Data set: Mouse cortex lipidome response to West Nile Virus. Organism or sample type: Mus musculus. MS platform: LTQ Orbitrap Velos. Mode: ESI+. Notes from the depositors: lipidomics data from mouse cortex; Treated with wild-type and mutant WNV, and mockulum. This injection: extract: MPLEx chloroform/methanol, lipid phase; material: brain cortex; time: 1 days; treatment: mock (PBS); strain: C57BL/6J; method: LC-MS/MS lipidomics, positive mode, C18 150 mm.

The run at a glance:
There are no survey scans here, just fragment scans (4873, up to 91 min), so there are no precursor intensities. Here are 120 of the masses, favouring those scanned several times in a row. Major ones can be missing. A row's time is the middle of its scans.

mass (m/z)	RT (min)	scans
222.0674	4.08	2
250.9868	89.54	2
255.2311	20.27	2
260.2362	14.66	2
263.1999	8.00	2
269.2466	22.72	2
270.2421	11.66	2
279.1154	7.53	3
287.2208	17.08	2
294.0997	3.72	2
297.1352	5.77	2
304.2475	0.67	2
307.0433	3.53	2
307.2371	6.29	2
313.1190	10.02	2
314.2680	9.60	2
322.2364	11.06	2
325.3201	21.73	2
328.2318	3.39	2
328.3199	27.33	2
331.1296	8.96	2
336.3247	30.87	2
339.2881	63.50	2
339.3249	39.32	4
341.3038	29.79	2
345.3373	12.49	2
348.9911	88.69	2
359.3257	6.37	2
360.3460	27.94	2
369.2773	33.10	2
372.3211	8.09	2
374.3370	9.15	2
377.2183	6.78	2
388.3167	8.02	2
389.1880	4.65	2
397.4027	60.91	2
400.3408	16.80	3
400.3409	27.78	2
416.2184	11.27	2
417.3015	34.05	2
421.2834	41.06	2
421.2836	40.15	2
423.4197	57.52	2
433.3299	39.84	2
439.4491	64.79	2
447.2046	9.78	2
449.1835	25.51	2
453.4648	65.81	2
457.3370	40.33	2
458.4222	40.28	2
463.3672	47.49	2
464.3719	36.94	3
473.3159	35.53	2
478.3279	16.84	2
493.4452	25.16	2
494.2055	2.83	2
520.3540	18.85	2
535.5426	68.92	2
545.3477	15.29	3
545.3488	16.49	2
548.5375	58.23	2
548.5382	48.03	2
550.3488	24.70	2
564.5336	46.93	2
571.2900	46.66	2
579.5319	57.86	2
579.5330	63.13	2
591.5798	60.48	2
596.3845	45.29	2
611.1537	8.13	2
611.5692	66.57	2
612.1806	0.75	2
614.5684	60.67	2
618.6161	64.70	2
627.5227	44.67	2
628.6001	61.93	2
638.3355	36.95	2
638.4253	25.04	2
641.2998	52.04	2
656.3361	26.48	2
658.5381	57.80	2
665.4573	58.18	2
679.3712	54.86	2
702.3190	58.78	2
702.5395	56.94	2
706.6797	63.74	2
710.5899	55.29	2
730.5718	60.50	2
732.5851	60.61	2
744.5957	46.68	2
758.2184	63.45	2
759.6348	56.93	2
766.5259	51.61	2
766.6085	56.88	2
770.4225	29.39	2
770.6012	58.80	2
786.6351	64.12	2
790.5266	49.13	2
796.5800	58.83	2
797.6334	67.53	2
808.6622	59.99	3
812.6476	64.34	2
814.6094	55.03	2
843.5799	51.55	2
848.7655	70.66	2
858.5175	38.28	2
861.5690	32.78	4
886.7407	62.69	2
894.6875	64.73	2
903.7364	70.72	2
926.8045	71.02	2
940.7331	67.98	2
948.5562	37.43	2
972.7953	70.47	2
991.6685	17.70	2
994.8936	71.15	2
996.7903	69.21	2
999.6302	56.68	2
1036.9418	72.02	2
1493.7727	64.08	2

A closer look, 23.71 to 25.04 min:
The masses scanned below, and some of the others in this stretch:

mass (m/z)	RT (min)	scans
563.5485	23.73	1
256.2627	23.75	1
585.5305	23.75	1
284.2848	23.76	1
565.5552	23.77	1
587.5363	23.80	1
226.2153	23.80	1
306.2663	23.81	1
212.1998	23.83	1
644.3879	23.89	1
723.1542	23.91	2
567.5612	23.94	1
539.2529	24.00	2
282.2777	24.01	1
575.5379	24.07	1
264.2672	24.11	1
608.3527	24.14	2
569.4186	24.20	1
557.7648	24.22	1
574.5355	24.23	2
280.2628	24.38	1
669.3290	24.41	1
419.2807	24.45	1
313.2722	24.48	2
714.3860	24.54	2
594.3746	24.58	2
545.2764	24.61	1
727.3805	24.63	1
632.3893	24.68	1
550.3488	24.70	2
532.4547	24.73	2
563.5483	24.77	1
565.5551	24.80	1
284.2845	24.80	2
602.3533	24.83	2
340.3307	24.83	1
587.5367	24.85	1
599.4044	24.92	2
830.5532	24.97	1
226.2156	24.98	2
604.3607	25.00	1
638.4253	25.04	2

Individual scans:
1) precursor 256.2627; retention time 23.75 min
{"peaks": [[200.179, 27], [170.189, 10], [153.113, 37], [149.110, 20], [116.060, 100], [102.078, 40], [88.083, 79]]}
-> Best ion formula, uncertain: C16H34NO+.

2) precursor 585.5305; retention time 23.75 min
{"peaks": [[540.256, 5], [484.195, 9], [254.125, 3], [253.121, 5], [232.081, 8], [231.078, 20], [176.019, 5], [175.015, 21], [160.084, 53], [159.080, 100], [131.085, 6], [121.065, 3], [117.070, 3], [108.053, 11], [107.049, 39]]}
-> The ion is C36H70N2NaO2+. Another ion of the same compound would help confirm this.
Peak formulas, by exact mass: m/z 159.080 C11H11O+; m/z 131.085 C10H11+; m/z 107.049 C7H7O+

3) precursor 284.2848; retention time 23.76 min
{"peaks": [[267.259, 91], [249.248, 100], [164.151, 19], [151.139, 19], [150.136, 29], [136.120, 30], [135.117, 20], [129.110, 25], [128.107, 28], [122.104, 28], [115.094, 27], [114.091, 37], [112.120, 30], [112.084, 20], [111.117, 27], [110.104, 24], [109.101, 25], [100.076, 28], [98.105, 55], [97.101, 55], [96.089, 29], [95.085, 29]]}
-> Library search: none. No confident formula. Neutral losses: NH3 to 267.259, H2O + NH3 to 249.248.

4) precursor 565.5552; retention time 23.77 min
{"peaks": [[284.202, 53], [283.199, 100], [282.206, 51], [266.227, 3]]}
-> Best ion formula, uncertain: C36H71N2O2+. The selected precursor is its M+2 isotope peak.

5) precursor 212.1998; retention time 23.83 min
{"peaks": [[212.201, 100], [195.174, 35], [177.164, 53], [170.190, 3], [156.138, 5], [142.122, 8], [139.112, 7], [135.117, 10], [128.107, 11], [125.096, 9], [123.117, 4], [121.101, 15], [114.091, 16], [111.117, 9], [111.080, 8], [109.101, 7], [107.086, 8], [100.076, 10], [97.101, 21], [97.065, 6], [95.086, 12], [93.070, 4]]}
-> The ion is C13H26NO+.
Peak formulas, by exact mass: m/z 212.201 precursor; m/z 195.174 C13H23O+ loss of NH3; m/z 177.164 C13H21+ loss of H2O + NH3; m/z 170.190 C11H24N+ loss of C2H2O; m/z 156.138 C9H18NO+ loss of C4H8; m/z 142.122 C8H16NO+ loss of C5H10; m/z 139.112 C9H15O+ loss of C4H11N; m/z 135.117 C10H15+; m/z 128.107 C7H14NO+ loss of C6H12; m/z 125.096 C8H13O+ loss of C5H13N; m/z 123.117 C9H15+ loss of C4H11NO; m/z 114.091 C6H12NO+ loss of C7H14; m/z 111.117 C8H15+ loss of C5H11NO; m/z 111.080 C7H11O+ loss of C6H15N; m/z 109.101 C8H13+ loss of C5H13NO; m/z 107.086 C8H11+; m/z 100.076 C5H10NO+ loss of C8H16; m/z 97.101 C7H13+ loss of C6H13NO; m/z 97.065 C6H9O+ loss of C7H17N; m/z 95.086 C7H11+ loss of C6H15NO; m/z 93.070 C7H9+

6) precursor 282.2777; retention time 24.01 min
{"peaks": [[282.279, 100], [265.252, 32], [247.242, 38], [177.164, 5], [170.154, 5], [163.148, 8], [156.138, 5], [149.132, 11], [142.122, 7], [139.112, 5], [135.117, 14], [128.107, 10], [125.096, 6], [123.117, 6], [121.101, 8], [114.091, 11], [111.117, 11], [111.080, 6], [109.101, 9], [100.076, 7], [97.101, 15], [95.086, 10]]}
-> A weak lead: FA 18:1 amide, C18H35NO, [M+H]+.
Peak formulas, by exact mass: m/z 282.279 precursor; m/z 265.252 C18H33O+ loss of NH3; m/z 247.242 C18H31+ loss of H2O + NH3; m/z 170.154 C10H20NO+ loss of C8H16; m/z 156.138 C9H18NO+ loss of C9H18; m/z 149.132 C11H17+; m/z 142.122 C8H16NO+ loss of C10H20; m/z 139.112 C9H15O+ loss of C9H21N; m/z 135.117 C10H15+; m/z 128.107 C7H14NO+ loss of C11H22; m/z 125.096 C8H13O+ loss of C10H23N; m/z 123.117 C9H15+ loss of C9H21NO; m/z 121.101 C9H13+; m/z 114.091 C6H12NO+ loss of C12H24; m/z 111.117 C8H15+ loss of C10H21NO; m/z 111.080 C7H11O+ loss of C11H25N; m/z 109.101 C8H13+ loss of C10H23NO; m/z 100.076 C5H10NO+ loss of C13H26; m/z 97.101 C7H13+ loss of C11H23NO; m/z 95.086 C7H11+ loss of C11H25NO

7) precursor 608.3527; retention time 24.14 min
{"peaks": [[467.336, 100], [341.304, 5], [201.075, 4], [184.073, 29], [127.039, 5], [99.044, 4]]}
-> Best ion formula, uncertain: C29H55NO10P+.
Peak formulas, by exact mass: m/z 467.336 C27H47O6+ loss of C2H8NO4P; m/z 341.304 C21H41O3+; m/z 184.073 C5H15NO4P+; m/z 127.039 C6H7O3+

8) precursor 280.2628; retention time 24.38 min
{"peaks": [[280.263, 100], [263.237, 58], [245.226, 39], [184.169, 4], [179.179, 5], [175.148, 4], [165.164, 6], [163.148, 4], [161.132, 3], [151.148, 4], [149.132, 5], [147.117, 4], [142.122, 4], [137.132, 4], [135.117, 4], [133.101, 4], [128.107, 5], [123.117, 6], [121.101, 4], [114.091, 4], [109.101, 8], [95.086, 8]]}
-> The ion is C18H34NO+. Class: Fatty Acyls.
Peak formulas, by exact mass: m/z 280.263 precursor; m/z 263.237 C18H31O+ loss of NH3; m/z 245.226 C18H29+ loss of H2O + NH3; m/z 184.169 C11H22NO+ loss of C7H12; m/z 179.179 C13H23+ loss of C5H11NO; m/z 165.164 C12H21+ loss of C6H13NO; m/z 163.148 C12H19+ loss of C6H15NO; m/z 151.148 C11H19+ loss of C7H15NO; m/z 149.132 C11H17+ loss of C7H17NO; m/z 147.117 C11H15+; m/z 142.122 C8H16NO+ loss of C10H18; m/z 137.132 C10H17+ loss of C8H17NO; m/z 135.117 C10H15+ loss of C8H19NO; m/z 133.101 C10H13+; m/z 128.107 C7H14NO+ loss of C11H20; m/z 123.117 C9H15+ loss of C9H19NO; m/z 121.101 C9H13+ loss of C9H21NO; m/z 114.091 C6H12NO+ loss of C12H22; m/z 109.101 C8H13+ loss of C10H21NO; m/z 95.086 C7H11+ loss of C11H23NO

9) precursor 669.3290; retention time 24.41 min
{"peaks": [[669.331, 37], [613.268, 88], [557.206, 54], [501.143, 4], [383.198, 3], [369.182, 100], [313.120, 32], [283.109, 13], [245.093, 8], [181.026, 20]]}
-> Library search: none. Candidate ion formulas, none certain: C34H55O9P2+, score 0.17; C41H46N2NaO5+, score 0.13. Neutral losses: C4H8 to 613.268.

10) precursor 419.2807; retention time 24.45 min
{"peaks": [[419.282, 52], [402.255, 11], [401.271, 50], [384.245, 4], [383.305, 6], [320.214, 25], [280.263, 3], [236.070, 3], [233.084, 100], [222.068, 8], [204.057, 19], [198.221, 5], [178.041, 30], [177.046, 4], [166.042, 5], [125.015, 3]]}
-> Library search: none. Candidate ion formulas, none certain: C25H40ClN2O+, score 0.56. Top candidate: [M+H]+ of C25H39ClN2O. Assuming C25H40ClN2O+: peaks explained: 402.255 C25H37ClNO+, 401.271 C25H38ClN2+, 383.305 C25H39N2O+, 320.214 C20H31ClN+, 233.084 C13H14ClN2+, 222.068 C12H13ClNO+, 204.057 C12H11ClN+, 198.221 C13H28N+, 178.041 C10H9ClN+, 166.042 C9H9ClN+. Neutral losses: NH3 to 402.255, H2O to 401.271.

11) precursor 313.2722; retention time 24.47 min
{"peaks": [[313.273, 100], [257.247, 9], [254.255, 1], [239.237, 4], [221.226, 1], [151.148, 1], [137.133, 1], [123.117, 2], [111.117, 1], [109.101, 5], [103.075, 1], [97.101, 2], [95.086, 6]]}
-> The ion is C19H37O3+.
Peak formulas, by exact mass: m/z 313.273 precursor; m/z 257.247 C16H33O2+ loss of C3H4O; m/z 239.237 C16H31O+ loss of C3H6O2; m/z 221.226 C16H29+ loss of C3H8O3; m/z 151.148 C11H19+ loss of C8H18O3; m/z 137.133 C10H17+ loss of C9H20O3; m/z 123.117 C9H15+ loss of C10H22O3; m/z 111.117 C8H15+; m/z 109.101 C8H13+; m/z 103.075 C5H11O2+; m/z 97.101 C7H13+; m/z 95.086 C7H11+

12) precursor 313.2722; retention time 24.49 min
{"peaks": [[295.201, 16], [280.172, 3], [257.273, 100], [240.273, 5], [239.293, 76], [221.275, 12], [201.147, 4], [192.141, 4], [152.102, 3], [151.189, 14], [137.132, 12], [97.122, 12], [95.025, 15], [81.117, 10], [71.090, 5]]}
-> The ion is C19H37O3+. This scan alone may not settle the call.

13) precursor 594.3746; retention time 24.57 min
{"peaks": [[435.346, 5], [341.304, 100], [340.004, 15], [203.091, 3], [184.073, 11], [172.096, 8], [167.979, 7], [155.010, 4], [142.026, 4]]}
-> A weak lead: PE 24:1;O, C29H56NO9P, [M+H]+.
Peak formulas, by exact mass: m/z 435.346 C27H47O4+; m/z 341.304 C21H41O3+; m/z 184.073 C5H15NO4P+; m/z 172.096 C8H14NO3+

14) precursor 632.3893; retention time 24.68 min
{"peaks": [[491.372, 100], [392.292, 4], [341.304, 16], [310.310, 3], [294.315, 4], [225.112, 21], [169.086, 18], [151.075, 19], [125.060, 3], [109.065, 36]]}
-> The ion is C32H59NO9P+. Class: Glycerophospholipids.
Peak formulas, by exact mass: m/z 491.372 C30H51O5+ loss of C2H8NO4P; m/z 341.304 C21H41O3+; m/z 225.112 C12H17O4+; m/z 169.086 C9H13O3+; m/z 151.075 C9H11O2+; m/z 109.065 C7H9O+

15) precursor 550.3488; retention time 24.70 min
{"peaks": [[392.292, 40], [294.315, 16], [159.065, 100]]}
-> [M+H]+ of C27H52NO8P; a weak lead is CCCCCCCCCCCCC=COCC(COP(=O)(O)OCCNC(=O)CCCCC)OC(C)=O or something close to it. Class: Glycerophospholipids.
Peak formulas, by exact mass: m/z 392.292 C20H43NO4P+ loss of C7H10O4; m/z 294.315 C20H40N+; m/z 159.065 C7H11O4+

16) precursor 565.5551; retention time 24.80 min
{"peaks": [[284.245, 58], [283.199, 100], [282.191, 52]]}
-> Best ion formula, uncertain: C36H71N2O2+. The selected precursor is its M+2 isotope peak.

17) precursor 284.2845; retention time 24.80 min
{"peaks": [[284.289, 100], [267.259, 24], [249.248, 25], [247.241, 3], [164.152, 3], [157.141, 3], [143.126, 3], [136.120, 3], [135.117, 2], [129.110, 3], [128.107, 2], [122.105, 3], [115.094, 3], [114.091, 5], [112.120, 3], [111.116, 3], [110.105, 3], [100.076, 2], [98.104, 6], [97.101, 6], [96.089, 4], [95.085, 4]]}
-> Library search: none. No confident formula. Neutral losses: NH3 to 267.259, H2O + NH3 to 249.248.

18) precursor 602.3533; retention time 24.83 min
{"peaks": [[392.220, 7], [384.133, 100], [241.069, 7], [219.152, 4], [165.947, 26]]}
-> [M+Na]+ of C34H49N3O5, probably Cn1c(=O)n(Cc2cc(C(C)(C)C)c(O)c(C(C)(C)C)c2)c(=O)n(Cc2cc(C(C)(C)C)c(O)c(C(C)(C)C)c2)c1=O. Class: Benzene and substituted derivatives. This scan alone may not settle the call.
Peak formulas, by exact mass: m/z 392.220 C23H31NNaO3+
Ranked candidates for C34H49N3O5 [M+Na]+: 0.73 Cn1c(=O)n(Cc2cc(C(C)(C)C)c(O)c(C(C)(C)C)c2)c(=O)n(Cc2cc(C(C)(C)C)c(O)c(C(C)(C)C)c2)c1=O; 0.27 something else

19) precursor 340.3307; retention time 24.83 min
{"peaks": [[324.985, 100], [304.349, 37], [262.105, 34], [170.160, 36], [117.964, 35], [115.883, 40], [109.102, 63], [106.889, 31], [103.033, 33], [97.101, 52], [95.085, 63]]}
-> Best ion formula, uncertain: C20H42N3O+. This scan alone may not settle the call.

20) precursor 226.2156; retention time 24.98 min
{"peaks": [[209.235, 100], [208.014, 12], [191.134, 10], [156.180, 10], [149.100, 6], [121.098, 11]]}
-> The ion is C14H28NO+. This scan alone may not settle the call. Much of the strong signal is not assigned to this ion.

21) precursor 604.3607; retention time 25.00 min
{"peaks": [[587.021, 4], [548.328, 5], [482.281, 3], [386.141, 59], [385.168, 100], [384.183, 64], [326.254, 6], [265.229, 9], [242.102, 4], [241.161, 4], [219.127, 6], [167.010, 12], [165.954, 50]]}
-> Best ion formula, uncertain: C34H49N3NaO5+. The selected precursor is its M+2 isotope peak.

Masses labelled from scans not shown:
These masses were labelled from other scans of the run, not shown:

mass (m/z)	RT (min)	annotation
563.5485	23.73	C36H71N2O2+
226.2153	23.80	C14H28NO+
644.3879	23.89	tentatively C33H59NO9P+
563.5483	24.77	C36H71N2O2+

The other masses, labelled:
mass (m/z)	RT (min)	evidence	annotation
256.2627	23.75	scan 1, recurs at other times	tentatively C16H34NO+ (perhaps background, or a peak's tail)
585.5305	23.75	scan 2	probably C36H70N2NaO2+
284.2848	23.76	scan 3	unknown
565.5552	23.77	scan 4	perhaps an isotope peak of C36H71N2O2+
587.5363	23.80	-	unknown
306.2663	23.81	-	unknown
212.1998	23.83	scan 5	C13H26NO+
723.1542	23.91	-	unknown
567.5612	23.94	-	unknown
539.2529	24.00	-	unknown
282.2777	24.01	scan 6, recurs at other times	tentatively FA 18:1 amide, C18H35NO [M+H]+, usually a lab contaminant (perhaps background, or a peak's tail)
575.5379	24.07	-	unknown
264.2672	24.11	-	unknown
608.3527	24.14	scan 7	tentatively C29H55NO10P+
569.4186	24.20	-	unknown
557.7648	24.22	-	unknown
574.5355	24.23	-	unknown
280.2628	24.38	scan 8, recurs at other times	C18H34NO+ (perhaps background, or a peak's tail)
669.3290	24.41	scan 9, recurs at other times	unknown (perhaps background, or a peak's tail)
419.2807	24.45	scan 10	unknown
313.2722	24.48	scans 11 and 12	C19H37O3+
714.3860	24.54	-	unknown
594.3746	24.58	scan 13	tentatively PE 24:1;O, C29H56NO9P [M+H]+
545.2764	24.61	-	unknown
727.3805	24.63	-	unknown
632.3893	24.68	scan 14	C32H59NO9P+
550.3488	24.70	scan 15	tentatively CCCCCCCCCCCCC=COCC(COP(=O)(O)OCCNC(=O)CCCCC)OC(C)=O or an isomer, C27H52NO8P [M+H]+
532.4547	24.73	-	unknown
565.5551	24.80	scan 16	perhaps an isotope peak of C36H71N2O2+
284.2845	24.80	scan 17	unknown
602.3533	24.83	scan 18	likely Cn1c(=O)n(Cc2cc(C(C)(C)C)c(O)c(C(C)(C)C)c2)c(=O)n(Cc2cc(C(C)(C)C)c(O)c(C(C)(C)C)c2)c1=O, C34H49N3O5 [M+Na]+, usually a lab contaminant
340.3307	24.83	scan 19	tentatively C20H42N3O+
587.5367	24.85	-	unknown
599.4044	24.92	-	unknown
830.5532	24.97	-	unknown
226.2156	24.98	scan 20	probably C14H28NO+ (the spectrum may be mixed)
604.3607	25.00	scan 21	perhaps an isotope peak of C34H49N3NaO5+
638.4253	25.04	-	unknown